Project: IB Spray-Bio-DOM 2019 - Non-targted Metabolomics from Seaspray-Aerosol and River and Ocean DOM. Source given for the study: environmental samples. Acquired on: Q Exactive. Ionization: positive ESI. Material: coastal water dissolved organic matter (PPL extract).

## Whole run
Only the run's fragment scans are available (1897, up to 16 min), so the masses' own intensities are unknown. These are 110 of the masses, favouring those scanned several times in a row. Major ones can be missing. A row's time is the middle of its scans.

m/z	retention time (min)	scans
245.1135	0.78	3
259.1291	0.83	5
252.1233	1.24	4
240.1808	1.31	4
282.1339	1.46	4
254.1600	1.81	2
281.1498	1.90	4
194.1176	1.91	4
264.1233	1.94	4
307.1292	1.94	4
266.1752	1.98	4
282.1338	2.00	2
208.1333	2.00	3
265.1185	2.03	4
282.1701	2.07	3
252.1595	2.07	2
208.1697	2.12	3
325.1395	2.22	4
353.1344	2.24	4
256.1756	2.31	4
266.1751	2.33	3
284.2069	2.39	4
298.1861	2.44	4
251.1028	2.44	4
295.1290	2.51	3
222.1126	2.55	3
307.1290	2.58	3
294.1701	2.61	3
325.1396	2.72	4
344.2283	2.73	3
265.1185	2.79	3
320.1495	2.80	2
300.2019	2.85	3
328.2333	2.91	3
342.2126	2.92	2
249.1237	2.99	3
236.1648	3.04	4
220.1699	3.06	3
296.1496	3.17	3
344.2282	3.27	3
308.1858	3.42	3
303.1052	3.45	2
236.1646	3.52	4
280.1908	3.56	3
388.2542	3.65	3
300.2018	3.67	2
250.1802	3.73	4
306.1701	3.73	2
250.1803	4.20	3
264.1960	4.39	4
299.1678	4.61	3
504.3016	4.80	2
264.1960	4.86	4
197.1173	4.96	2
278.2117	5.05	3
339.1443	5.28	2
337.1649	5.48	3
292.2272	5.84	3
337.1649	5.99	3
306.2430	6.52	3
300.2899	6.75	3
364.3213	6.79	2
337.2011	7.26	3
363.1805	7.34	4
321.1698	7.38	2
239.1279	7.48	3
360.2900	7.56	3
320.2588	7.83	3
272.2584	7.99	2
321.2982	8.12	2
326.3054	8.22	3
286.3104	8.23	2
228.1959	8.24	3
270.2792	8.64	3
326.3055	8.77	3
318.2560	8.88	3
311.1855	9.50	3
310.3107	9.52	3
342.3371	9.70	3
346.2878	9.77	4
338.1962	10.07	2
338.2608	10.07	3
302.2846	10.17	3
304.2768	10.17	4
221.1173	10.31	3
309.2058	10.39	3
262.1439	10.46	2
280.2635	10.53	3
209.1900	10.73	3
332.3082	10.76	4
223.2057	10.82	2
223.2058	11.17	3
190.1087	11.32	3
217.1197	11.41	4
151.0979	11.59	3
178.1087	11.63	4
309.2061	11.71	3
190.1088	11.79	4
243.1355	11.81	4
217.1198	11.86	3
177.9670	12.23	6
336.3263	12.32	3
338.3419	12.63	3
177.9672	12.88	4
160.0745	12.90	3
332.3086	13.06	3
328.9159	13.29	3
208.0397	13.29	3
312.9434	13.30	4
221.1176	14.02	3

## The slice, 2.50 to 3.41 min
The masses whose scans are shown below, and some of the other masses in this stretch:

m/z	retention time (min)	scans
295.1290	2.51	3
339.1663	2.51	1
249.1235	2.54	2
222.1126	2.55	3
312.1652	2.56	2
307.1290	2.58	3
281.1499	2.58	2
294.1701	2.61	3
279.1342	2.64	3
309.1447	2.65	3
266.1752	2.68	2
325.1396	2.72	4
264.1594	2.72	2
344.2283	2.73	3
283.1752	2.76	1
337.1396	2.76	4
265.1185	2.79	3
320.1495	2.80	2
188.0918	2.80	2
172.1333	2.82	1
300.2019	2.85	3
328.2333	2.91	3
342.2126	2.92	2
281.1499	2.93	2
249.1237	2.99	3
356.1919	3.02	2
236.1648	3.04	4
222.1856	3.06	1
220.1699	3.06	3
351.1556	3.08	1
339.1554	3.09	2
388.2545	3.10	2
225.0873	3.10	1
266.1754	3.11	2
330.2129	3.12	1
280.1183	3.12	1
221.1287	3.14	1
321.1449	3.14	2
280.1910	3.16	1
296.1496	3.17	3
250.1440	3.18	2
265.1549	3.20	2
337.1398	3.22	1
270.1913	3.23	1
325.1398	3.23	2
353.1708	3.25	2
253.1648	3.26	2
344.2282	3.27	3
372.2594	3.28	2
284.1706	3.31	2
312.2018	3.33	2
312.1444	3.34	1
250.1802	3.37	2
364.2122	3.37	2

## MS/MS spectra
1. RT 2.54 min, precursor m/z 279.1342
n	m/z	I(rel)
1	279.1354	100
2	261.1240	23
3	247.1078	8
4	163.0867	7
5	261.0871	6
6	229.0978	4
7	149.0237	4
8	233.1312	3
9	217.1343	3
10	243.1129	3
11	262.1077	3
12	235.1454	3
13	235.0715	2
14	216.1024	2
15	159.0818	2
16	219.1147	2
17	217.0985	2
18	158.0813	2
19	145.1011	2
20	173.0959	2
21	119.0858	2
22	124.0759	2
The ion is C14H19N2O4+. Estimated probability 0.95.
Fragment ions:
279.1354: C14H19N2O4+ (precursor)
262.1077: C14H16NO4+ (NH3 lost)
261.1240: C14H17N2O3+ (H2O lost)
247.1078: C13H15N2O3+ (CH4O lost)
243.1129: C14H15N2O2+ (2 H2O lost)
235.0715: C11H11N2O4+ (C3H8 lost)
229.0978: C13H13N2O2+
217.1343: C13H17N2O+ (CH2O3 lost)
216.1024: C13H14NO2+ (CH5NO2 lost)
173.0959: C12H13O+
163.0867: C9H11N2O+
158.0813: C7H12NO3+
149.0237: C8H5O3+
145.1011: C11H13+
124.0759: C7H10NO+
119.0858: C9H11+

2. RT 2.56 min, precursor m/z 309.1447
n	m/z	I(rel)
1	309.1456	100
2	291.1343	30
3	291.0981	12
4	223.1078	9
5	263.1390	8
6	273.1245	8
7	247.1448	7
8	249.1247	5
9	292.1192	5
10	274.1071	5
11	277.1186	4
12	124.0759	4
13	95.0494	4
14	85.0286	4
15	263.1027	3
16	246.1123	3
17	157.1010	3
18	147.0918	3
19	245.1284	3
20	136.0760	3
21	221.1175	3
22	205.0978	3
The ion is C15H21N2O5+. Estimated probability 0.99.
Fragment ions:
309.1456: C15H21N2O5+ (precursor)
291.1343: C15H19N2O4+ (H2O lost)
277.1186: C14H17N2O4+ (CH4O lost)
274.1071: C15H16NO4+ (H2O + NH3 lost)
273.1245: C15H17N2O3+ (2 H2O lost)
263.1390: C14H19N2O3+ (CH2O2 lost)
263.1027: C13H15N2O4+ (C2H6O lost)
247.1448: C14H19N2O2+ (CH2O3 lost)
246.1123: C14H16NO3+ (CH5NO2 lost)
245.1284: C14H17N2O2+ (CH2O2 + H2O lost)
223.1078: C11H15N2O3+ (C4H6O2 lost)
221.1175: C13H17O3+ (C2H4N2O2 lost)
205.0978: C11H13N2O2+
157.1010: C12H13+
147.0918: C9H11N2+
136.0760: C8H10NO+
124.0759: C7H10NO+
95.0494: C6H7O+
85.0286: C4H5O2+

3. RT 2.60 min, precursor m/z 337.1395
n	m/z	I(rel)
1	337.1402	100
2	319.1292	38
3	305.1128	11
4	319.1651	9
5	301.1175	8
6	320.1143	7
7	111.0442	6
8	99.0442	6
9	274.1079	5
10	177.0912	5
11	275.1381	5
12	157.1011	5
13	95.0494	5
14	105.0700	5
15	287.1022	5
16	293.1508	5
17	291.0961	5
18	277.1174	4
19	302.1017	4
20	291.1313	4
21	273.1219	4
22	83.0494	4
The ion is C16H21N2O6+. Estimated probability 0.95.
Fragment ions:
337.1402: C16H21N2O6+ (precursor)
319.1292: C16H19N2O5+ (H2O lost)
305.1128: C15H17N2O5+ (CH4O lost)
302.1017: C16H16NO5+ (H2O + NH3 lost)
293.1508: C15H21N2O4+ (CO2 lost)
287.1022: C15H15N2O4+
274.1079: C15H16NO4+ (CH5NO2 lost)
177.0912: C11H13O2+
157.1011: C12H13+
111.0442: C6H7O2+
105.0700: C8H9+
99.0442: C5H7O2+
95.0494: C6H7O+
83.0494: C5H7O+

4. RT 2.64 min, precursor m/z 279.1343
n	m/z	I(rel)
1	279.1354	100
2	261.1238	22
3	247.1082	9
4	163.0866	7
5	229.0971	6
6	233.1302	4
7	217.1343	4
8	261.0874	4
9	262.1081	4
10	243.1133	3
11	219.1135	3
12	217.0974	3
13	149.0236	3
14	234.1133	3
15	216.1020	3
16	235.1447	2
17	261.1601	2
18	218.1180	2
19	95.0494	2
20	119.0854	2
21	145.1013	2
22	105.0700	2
The ion is C14H19N2O4+. Estimated probability 0.95.
Fragment ions:
279.1354: C14H19N2O4+ (precursor)
262.1081: C14H16NO4+ (NH3 lost)
261.1238: C14H17N2O3+ (H2O lost)
247.1082: C13H15N2O3+ (CH4O lost)
243.1133: C14H15N2O2+ (2 H2O lost)
235.1447: C13H19N2O2+ (CO2 lost)
234.1133: C13H16NO3+ (CH3NO lost)
229.0971: C13H13N2O2+
219.1135: C12H15N2O2+ (C2H4O2 lost)
218.1180: C13H16NO2+ (CH3NO2 lost)
217.1343: C13H17N2O+ (CH2O3 lost)
217.0974: C12H13N2O2+ (C2H6O2 lost)
216.1020: C13H14NO2+ (CH5NO2 lost)
163.0866: C9H11N2O+
149.0236: C8H5O3+
145.1013: C11H13+
119.0854: C9H11+
105.0700: C8H9+
95.0494: C6H7O+

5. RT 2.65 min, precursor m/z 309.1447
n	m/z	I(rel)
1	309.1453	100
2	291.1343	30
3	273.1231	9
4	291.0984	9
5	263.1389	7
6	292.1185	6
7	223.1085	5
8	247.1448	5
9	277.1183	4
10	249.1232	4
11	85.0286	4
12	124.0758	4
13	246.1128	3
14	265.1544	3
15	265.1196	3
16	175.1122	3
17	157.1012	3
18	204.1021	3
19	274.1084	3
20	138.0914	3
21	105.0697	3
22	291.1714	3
The ion is C15H21N2O5+. Estimated probability 0.99.
Fragment ions:
309.1453: C15H21N2O5+ (precursor)
292.1185: C15H18NO5+ (NH3 lost)
291.1343: C15H19N2O4+ (H2O lost)
277.1183: C14H17N2O4+ (CH4O lost)
274.1084: C15H16NO4+ (H2O + NH3 lost)
273.1231: C15H17N2O3+ (2 H2O lost)
265.1544: C14H21N2O3+ (CO2 lost)
263.1389: C14H19N2O3+ (CH2O2 lost)
249.1232: C13H17N2O3+ (C2H4O2 lost)
247.1448: C14H19N2O2+ (CH2O3 lost)
246.1128: C14H16NO3+ (CH5NO2 lost)
223.1085: C11H15N2O3+ (C4H6O2 lost)
204.1021: C12H14NO2+
175.1122: C12H15O+
157.1012: C12H13+
138.0914: C8H12NO+
124.0758: C7H10NO+
105.0697: C8H9+
85.0286: C4H5O2+

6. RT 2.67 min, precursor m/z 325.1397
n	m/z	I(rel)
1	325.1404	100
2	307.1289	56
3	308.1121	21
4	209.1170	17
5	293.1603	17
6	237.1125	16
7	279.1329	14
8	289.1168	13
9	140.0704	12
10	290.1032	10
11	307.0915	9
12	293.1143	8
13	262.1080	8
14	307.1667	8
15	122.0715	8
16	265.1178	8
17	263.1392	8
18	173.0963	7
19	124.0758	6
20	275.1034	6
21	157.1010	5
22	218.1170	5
The ion is C15H21N2O6+. Estimated probability 0.99.
Fragment ions:
325.1404: C15H21N2O6+ (precursor)
307.1289: C15H19N2O5+ (H2O lost)
293.1143: C14H17N2O5+ (CH4O lost)
290.1032: C15H16NO5+ (H2O + NH3 lost)
275.1034: C14H15N2O4+
265.1178: C13H17N2O4+ (C2H4O2 lost)
263.1392: C14H19N2O3+ (CH2O3 lost)
262.1080: C14H16NO4+ (CH5NO2 lost)
237.1125: C13H17O4+ (C2H4N2O2 lost)
218.1170: C13H16NO2+
209.1170: C12H17O3+
173.0963: C12H13O+
157.1010: C12H13+
140.0704: C7H10NO2+
124.0758: C7H10NO+

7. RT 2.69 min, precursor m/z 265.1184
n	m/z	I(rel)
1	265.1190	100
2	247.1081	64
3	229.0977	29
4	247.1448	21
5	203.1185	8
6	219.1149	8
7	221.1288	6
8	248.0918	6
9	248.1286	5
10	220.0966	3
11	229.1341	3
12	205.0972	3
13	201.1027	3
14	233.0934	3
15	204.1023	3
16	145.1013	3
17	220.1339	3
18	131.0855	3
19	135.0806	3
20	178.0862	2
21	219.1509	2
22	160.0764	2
The ion is C13H17N2O4+. Estimated probability 1.00.
Fragment ions:
265.1190: C13H17N2O4+ (precursor)
248.0918: C13H14NO4+ (NH3 lost)
247.1081: C13H15N2O3+ (H2O lost)
229.0977: C13H13N2O2+ (2 H2O lost)
221.1288: C12H17N2O2+ (CO2 lost)
220.0966: C12H14NO3+ (CH3NO lost)
205.0972: C11H13N2O2+ (C2H4O2 lost)
204.1023: C12H14NO2+ (CH3NO2 lost)
203.1185: C12H15N2O+ (CH2O3 lost)
201.1027: C12H13N2O+ (CH2O2 + H2O lost)
145.1013: C11H13+

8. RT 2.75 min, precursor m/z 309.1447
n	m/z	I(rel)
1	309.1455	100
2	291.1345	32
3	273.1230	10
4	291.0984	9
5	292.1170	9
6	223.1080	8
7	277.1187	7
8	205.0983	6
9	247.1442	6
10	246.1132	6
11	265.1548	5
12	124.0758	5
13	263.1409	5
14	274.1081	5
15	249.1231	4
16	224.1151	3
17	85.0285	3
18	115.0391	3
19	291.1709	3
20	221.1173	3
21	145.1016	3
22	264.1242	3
The ion is C15H21N2O5+. Estimated probability 0.99.
Fragment ions:
309.1455: C15H21N2O5+ (precursor)
291.1345: C15H19N2O4+ (H2O lost)
277.1187: C14H17N2O4+ (CH4O lost)
274.1081: C15H16NO4+ (H2O + NH3 lost)
273.1230: C15H17N2O3+ (2 H2O lost)
265.1548: C14H21N2O3+ (CO2 lost)
264.1242: C14H18NO4+ (CH3NO lost)
249.1231: C13H17N2O3+ (C2H4O2 lost)
247.1442: C14H19N2O2+ (CH2O3 lost)
246.1132: C14H16NO3+ (CH5NO2 lost)
224.1151: C11H16N2O3+•
223.1080: C11H15N2O3+ (C4H6O2 lost)
221.1173: C13H17O3+ (C2H4N2O2 lost)
205.0983: C11H13N2O2+
145.1016: C11H13+
124.0758: C7H10NO+
115.0391: C5H7O3+
85.0285: C4H5O2+

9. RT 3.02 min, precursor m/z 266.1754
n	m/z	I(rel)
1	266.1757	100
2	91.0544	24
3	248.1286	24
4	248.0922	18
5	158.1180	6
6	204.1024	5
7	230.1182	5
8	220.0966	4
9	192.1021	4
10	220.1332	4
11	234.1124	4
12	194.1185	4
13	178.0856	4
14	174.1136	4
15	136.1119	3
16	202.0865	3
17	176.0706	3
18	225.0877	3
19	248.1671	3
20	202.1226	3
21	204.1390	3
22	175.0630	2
Likely formula C15H23NO3 ([M+H]+, ion C15H24NO3+).

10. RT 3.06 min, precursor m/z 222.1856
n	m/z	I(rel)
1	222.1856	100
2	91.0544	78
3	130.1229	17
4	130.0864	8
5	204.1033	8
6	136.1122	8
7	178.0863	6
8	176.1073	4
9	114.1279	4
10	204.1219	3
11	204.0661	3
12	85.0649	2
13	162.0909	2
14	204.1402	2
Likely formula C14H23NO ([M+H]+, ion C14H24NO+). A better scan would help confirm this. Estimated probability 0.72.
Fragment ions:
222.1856: C14H24NO+ (precursor)
136.1122: C9H14N+ (C5H10O lost)
130.1229: C7H16NO+ (C7H8 lost)
114.1279: C7H16N+
91.0544: C7H7+

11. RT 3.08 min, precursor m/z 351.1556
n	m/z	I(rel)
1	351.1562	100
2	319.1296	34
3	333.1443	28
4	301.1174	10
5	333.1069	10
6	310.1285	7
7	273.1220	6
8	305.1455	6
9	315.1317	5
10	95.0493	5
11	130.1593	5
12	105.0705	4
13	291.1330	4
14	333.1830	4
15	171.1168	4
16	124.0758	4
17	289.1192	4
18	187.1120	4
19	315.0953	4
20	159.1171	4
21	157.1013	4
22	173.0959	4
Tentative composition C17H23N2O6+. Estimated probability 0.85.
Fragment ions:
351.1562: C17H23N2O6+ (precursor)
333.1443: C17H21N2O5+ (H2O lost)
319.1296: C16H19N2O5+ (CH4O lost)
310.1285: C15H20NO6+ (C2H3N lost)
289.1192: C15H17N2O4+ (C2H6O2 lost)
187.1120: C13H15O+
173.0959: C12H13O+
171.1168: C13H15+
159.1171: C12H15+
157.1013: C12H13+
124.0758: C7H10NO+
105.0705: C8H9+
95.0493: C6H7O+

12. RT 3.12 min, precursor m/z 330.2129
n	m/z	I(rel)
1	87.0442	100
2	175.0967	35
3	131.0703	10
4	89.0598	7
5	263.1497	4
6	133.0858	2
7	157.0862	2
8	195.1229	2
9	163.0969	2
Tentative composition C13H32NO8+. This ion alone may not settle the call. Estimated probability 0.88.
Fragment ions:
175.0967: C8H15O4+
131.0703: C6H11O3+
89.0598: C4H9O2+
87.0442: C4H7O2+

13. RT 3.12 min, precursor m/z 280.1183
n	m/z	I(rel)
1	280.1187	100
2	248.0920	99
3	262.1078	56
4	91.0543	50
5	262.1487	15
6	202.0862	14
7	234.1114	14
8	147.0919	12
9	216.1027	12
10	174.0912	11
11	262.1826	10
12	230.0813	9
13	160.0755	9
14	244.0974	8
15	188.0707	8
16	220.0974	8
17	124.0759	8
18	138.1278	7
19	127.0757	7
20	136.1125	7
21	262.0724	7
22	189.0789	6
Reads as calcium adduct ion (CaC11H23NO3Na+). Estimated probability 0.51.

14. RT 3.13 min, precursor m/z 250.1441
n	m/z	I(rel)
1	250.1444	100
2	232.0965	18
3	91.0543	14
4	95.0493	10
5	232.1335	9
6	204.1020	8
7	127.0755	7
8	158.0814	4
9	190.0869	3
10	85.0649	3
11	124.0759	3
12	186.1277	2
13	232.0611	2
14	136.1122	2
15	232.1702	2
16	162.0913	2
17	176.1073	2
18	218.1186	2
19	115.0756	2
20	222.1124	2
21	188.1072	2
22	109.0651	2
The ion is C14H20NO3+. Estimated probability 0.99.
Fragment ions:
250.1444: C14H20NO3+ (precursor)
232.1335: C14H18NO2+ (H2O lost)
222.1124: C12H16NO3+ (C2H4 lost)
218.1186: C13H16NO2+ (CH4O lost)
204.1020: C12H14NO2+ (C2H6O lost)
190.0869: C11H12NO2+ (C3H8O lost)
188.1072: C12H14NO+ (C2H6O2 lost)
186.1277: C13H16N+ (CH2O2 + H2O lost)
176.1073: C11H14NO+ (C3H6O2 lost)
162.0913: C10H12NO+ (C4H8O2 lost)
158.0814: C7H12NO3+ (C7H8 lost)
136.1122: C9H14N+
127.0755: C7H11O2+
124.0759: C7H10NO+
115.0756: C6H11O2+
109.0651: C7H9O+
95.0493: C6H7O+
91.0543: C7H7+
85.0649: C5H9O+

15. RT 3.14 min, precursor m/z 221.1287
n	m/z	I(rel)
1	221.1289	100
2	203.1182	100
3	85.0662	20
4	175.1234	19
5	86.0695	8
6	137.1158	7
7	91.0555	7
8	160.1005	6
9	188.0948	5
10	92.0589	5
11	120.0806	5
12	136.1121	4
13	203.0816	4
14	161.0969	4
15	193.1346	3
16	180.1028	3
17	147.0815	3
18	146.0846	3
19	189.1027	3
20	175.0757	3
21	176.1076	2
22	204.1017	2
Likely formula C12H16N2O2 ([M+H]+, ion C12H17N2O2+). Estimated probability 0.71.
Fragment ions:
221.1289: C12H17N2O2+ (precursor)
203.1182: C12H15N2O+ (H2O lost)
175.1234: C11H15N2+ (CH2O2 lost)
136.1121: C9H14N+ (C3H3NO2 lost)
120.0806: C8H10N+

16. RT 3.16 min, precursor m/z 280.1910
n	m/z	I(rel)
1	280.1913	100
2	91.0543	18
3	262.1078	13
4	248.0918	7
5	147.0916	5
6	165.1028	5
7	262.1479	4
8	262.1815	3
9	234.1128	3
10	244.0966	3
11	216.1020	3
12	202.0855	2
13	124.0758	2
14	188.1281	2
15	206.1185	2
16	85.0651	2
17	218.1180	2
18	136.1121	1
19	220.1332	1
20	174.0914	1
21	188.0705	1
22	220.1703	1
Tentative composition C16H26NO3+. A better scan would help confirm this.

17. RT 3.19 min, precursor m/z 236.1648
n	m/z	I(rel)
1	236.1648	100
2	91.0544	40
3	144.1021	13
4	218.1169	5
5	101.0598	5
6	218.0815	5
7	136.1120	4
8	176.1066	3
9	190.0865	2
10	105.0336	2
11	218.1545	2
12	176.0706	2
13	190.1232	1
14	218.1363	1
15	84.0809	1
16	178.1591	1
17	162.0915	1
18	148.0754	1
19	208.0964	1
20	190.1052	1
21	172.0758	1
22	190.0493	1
The ion is C14H22NO2+. Estimated probability 0.99.
Candidates, with the chance of each:
24% benzyl-(4-methoxy-4-oxobutyl)-dimethylazanium, COC(=O)CCC[N+](C)(C)Cc1ccccc1 as [M]+
5% 5-(1-phenylpropan-2-ylamino)pentanoic acid, CC(Cc1ccccc1)NCCCCC(=O)O as [M+H]+
71% not listed
Fragment ions:
236.1648: C14H22NO2+ (precursor)
218.1545: C14H20NO+ (H2O lost)
176.1066: C11H14NO+ (C3H8O lost)
144.1021: C7H14NO2+ (C7H8 lost)
136.1120: C9H14N+
105.0336: C7H5O+
101.0598: C5H9O2+
91.0544: C7H7+

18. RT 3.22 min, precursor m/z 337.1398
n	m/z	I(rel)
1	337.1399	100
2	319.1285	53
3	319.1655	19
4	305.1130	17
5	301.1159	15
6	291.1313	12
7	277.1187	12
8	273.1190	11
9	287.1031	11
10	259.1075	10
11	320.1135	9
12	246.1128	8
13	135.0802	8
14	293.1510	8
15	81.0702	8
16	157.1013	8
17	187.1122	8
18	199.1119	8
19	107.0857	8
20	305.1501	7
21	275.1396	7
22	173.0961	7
Tentative composition C16H21N2O6+. Estimated probability 0.76.
Fragment ions:
337.1399: C16H21N2O6+ (precursor)
320.1135: C16H18NO6+ (NH3 lost)
319.1285: C16H19N2O5+ (H2O lost)
305.1130: C15H17N2O5+ (CH4O lost)
287.1031: C15H15N2O4+
277.1187: C14H17N2O4+ (C2H4O2 lost)
275.1396: C15H19N2O3+ (CH2O3 lost)
259.1075: C14H15N2O3+ (C2H6O3 lost)
246.1128: C14H16NO3+ (C2H5NO3 lost)
199.1119: C14H15O+
187.1122: C13H15O+
173.0961: C12H13O+
157.1013: C12H13+
135.0802: C9H11O+
107.0857: C8H11+
81.0702: C6H9+

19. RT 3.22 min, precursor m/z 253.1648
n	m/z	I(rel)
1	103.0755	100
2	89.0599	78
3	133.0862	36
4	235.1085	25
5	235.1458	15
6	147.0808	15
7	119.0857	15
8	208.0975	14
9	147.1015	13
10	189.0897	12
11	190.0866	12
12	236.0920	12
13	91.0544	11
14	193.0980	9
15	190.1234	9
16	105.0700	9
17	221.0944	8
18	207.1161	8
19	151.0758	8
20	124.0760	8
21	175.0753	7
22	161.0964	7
Fragments with one fitting formula: 147.1015 C7H15O3+, 133.0862 C6H13O3+, 124.0760 C7H10NO+, 103.0755 C5H11O2+, 89.0599 C4H9O2+. Tentative formulas, best first: C11H25O6+, score 0.43.

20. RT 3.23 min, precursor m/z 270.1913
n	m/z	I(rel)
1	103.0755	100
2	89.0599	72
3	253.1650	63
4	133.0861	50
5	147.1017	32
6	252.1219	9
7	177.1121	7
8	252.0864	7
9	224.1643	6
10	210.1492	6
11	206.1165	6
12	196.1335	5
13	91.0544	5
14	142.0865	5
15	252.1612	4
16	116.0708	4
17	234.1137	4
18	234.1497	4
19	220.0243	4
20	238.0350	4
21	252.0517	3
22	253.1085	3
Best structure, with high confidence: 2,5,8,11,14-Pentaoxahexadecan-16-ol, COCCOCCOCCOCCOCCO (C11H24O6, [M+NH4]+). Estimated probability 0.92. Likely class: Organooxygen compounds.
Candidates for C11H24O6 [M+NH4]+, with the chance of each:
92% 2,5,8,11,14-Pentaoxahexadecan-16-ol, COCCOCCOCCOCCOCCO
8% not listed
Fragment ions:
253.1650: C11H25O6+ (NH3 lost)
177.1121: C8H17O4+
147.1017: C7H15O3+ (*CCOCCOCCOC)
133.0861: C6H13O3+
103.0755: C5H11O2+ (*CCOCCOC)
91.0544: C7H7+
89.0599: C4H9O2+

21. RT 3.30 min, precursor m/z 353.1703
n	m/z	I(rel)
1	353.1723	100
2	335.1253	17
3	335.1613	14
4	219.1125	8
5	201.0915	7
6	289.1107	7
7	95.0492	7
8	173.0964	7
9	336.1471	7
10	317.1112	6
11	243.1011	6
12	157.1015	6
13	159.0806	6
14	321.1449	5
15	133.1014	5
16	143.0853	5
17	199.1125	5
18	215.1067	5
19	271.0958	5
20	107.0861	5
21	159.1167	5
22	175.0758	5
Neutral losses: CH4O to 321.1449. Fragments with one fitting formula: 159.1167 C12H15+, 157.1015 C12H13+, 143.0853 C11H11+, 133.1014 C10H13+, 107.0861 C8H11+, 95.0492 C6H7O+.

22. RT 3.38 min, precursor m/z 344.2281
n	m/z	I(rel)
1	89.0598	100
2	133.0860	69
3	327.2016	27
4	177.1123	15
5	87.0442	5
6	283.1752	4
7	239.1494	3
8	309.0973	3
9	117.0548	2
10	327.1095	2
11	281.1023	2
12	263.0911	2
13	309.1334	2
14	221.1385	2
[M+NH4]+ of C14H30O8; best candidate, uncertain: heptaethylene glycol, OCCOCCOCCOCCOCCOCCOCCO. Estimated probability 0.56. Likely class: Organooxygen compounds.
Candidates for C14H30O8 [M+NH4]+, with the chance of each:
56% heptaethylene glycol, OCCOCCOCCOCCOCCOCCOCCO
44% not listed
Fragment ions:
327.2016: C14H31O8+ (NH3 lost)
177.1123: C8H17O4+
133.0860: C6H13O3+
89.0598: C4H9O2+
87.0442: C4H7O2+

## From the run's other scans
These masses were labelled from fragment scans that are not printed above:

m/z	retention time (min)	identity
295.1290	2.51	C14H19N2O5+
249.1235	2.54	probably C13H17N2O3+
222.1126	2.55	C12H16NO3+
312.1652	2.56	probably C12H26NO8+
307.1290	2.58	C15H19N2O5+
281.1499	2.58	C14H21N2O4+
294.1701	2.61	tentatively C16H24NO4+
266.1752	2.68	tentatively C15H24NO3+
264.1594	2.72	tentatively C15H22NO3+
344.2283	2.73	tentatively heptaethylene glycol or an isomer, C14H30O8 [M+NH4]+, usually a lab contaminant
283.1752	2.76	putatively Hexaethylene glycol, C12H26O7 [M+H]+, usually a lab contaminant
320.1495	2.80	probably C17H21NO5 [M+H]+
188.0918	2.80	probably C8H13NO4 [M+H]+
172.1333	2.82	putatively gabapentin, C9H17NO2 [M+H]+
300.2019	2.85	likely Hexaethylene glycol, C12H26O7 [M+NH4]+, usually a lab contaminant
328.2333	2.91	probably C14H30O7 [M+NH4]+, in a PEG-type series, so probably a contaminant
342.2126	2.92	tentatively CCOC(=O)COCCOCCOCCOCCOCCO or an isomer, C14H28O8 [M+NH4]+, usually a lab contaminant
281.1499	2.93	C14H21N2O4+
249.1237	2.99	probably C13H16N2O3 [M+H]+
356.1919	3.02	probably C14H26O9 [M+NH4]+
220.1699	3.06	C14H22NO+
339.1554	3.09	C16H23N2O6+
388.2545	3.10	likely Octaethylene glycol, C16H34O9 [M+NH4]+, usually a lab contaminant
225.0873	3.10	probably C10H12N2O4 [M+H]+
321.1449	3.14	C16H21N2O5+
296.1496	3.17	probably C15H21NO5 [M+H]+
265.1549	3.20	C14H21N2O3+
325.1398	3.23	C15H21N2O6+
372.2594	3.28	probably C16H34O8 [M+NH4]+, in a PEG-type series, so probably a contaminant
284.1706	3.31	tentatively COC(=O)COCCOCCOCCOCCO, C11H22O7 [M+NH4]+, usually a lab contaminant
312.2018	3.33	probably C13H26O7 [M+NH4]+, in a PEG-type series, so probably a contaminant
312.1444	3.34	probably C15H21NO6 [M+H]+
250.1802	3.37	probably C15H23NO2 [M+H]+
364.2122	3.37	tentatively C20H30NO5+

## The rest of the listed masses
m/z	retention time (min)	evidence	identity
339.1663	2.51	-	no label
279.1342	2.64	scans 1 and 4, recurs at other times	C14H19N2O4+ (perhaps background, or a peak's tail)
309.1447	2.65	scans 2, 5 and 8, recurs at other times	C15H21N2O5+ (perhaps background, or a peak's tail)
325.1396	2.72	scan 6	C15H21N2O6+
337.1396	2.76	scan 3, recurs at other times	C16H21N2O6+ (perhaps background, or a peak's tail)
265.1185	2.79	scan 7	C13H17N2O4+
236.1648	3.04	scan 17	C14H22NO2+
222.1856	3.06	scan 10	probably C14H23NO [M+H]+
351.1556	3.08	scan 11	tentatively C17H23N2O6+
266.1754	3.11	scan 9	probably C15H23NO3 [M+H]+
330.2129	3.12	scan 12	tentatively C13H32NO8+
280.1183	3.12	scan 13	probably a calcium adduct ion
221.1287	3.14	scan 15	probably C12H16N2O2 [M+H]+
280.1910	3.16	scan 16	tentatively C16H26NO3+
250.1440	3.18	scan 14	C14H20NO3+
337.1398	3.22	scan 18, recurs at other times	tentatively C16H21N2O6+ (perhaps background, or a peak's tail)
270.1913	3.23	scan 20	2,5,8,11,14-Pentaoxahexadecan-16-ol, C11H24O6 [M+NH4]+, usually a lab contaminant
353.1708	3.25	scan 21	no label
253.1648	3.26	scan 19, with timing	probably [M+H]+ of the molecule that gives 270.1913 (2,5,8,11,14-Pentaoxahexadecan-16-ol), usually a lab contaminant
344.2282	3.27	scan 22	tentatively heptaethylene glycol, C14H30O8 [M+NH4]+, usually a lab contaminant

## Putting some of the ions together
- At 3.23 min, 2 masses probably come from one molecule, 2,5,8,11,14-Pentaoxahexadecan-16-ol (C11H24O6), usually a lab contaminant: 270.1913 [M+NH4]+ and 253.1648 [M+H]+.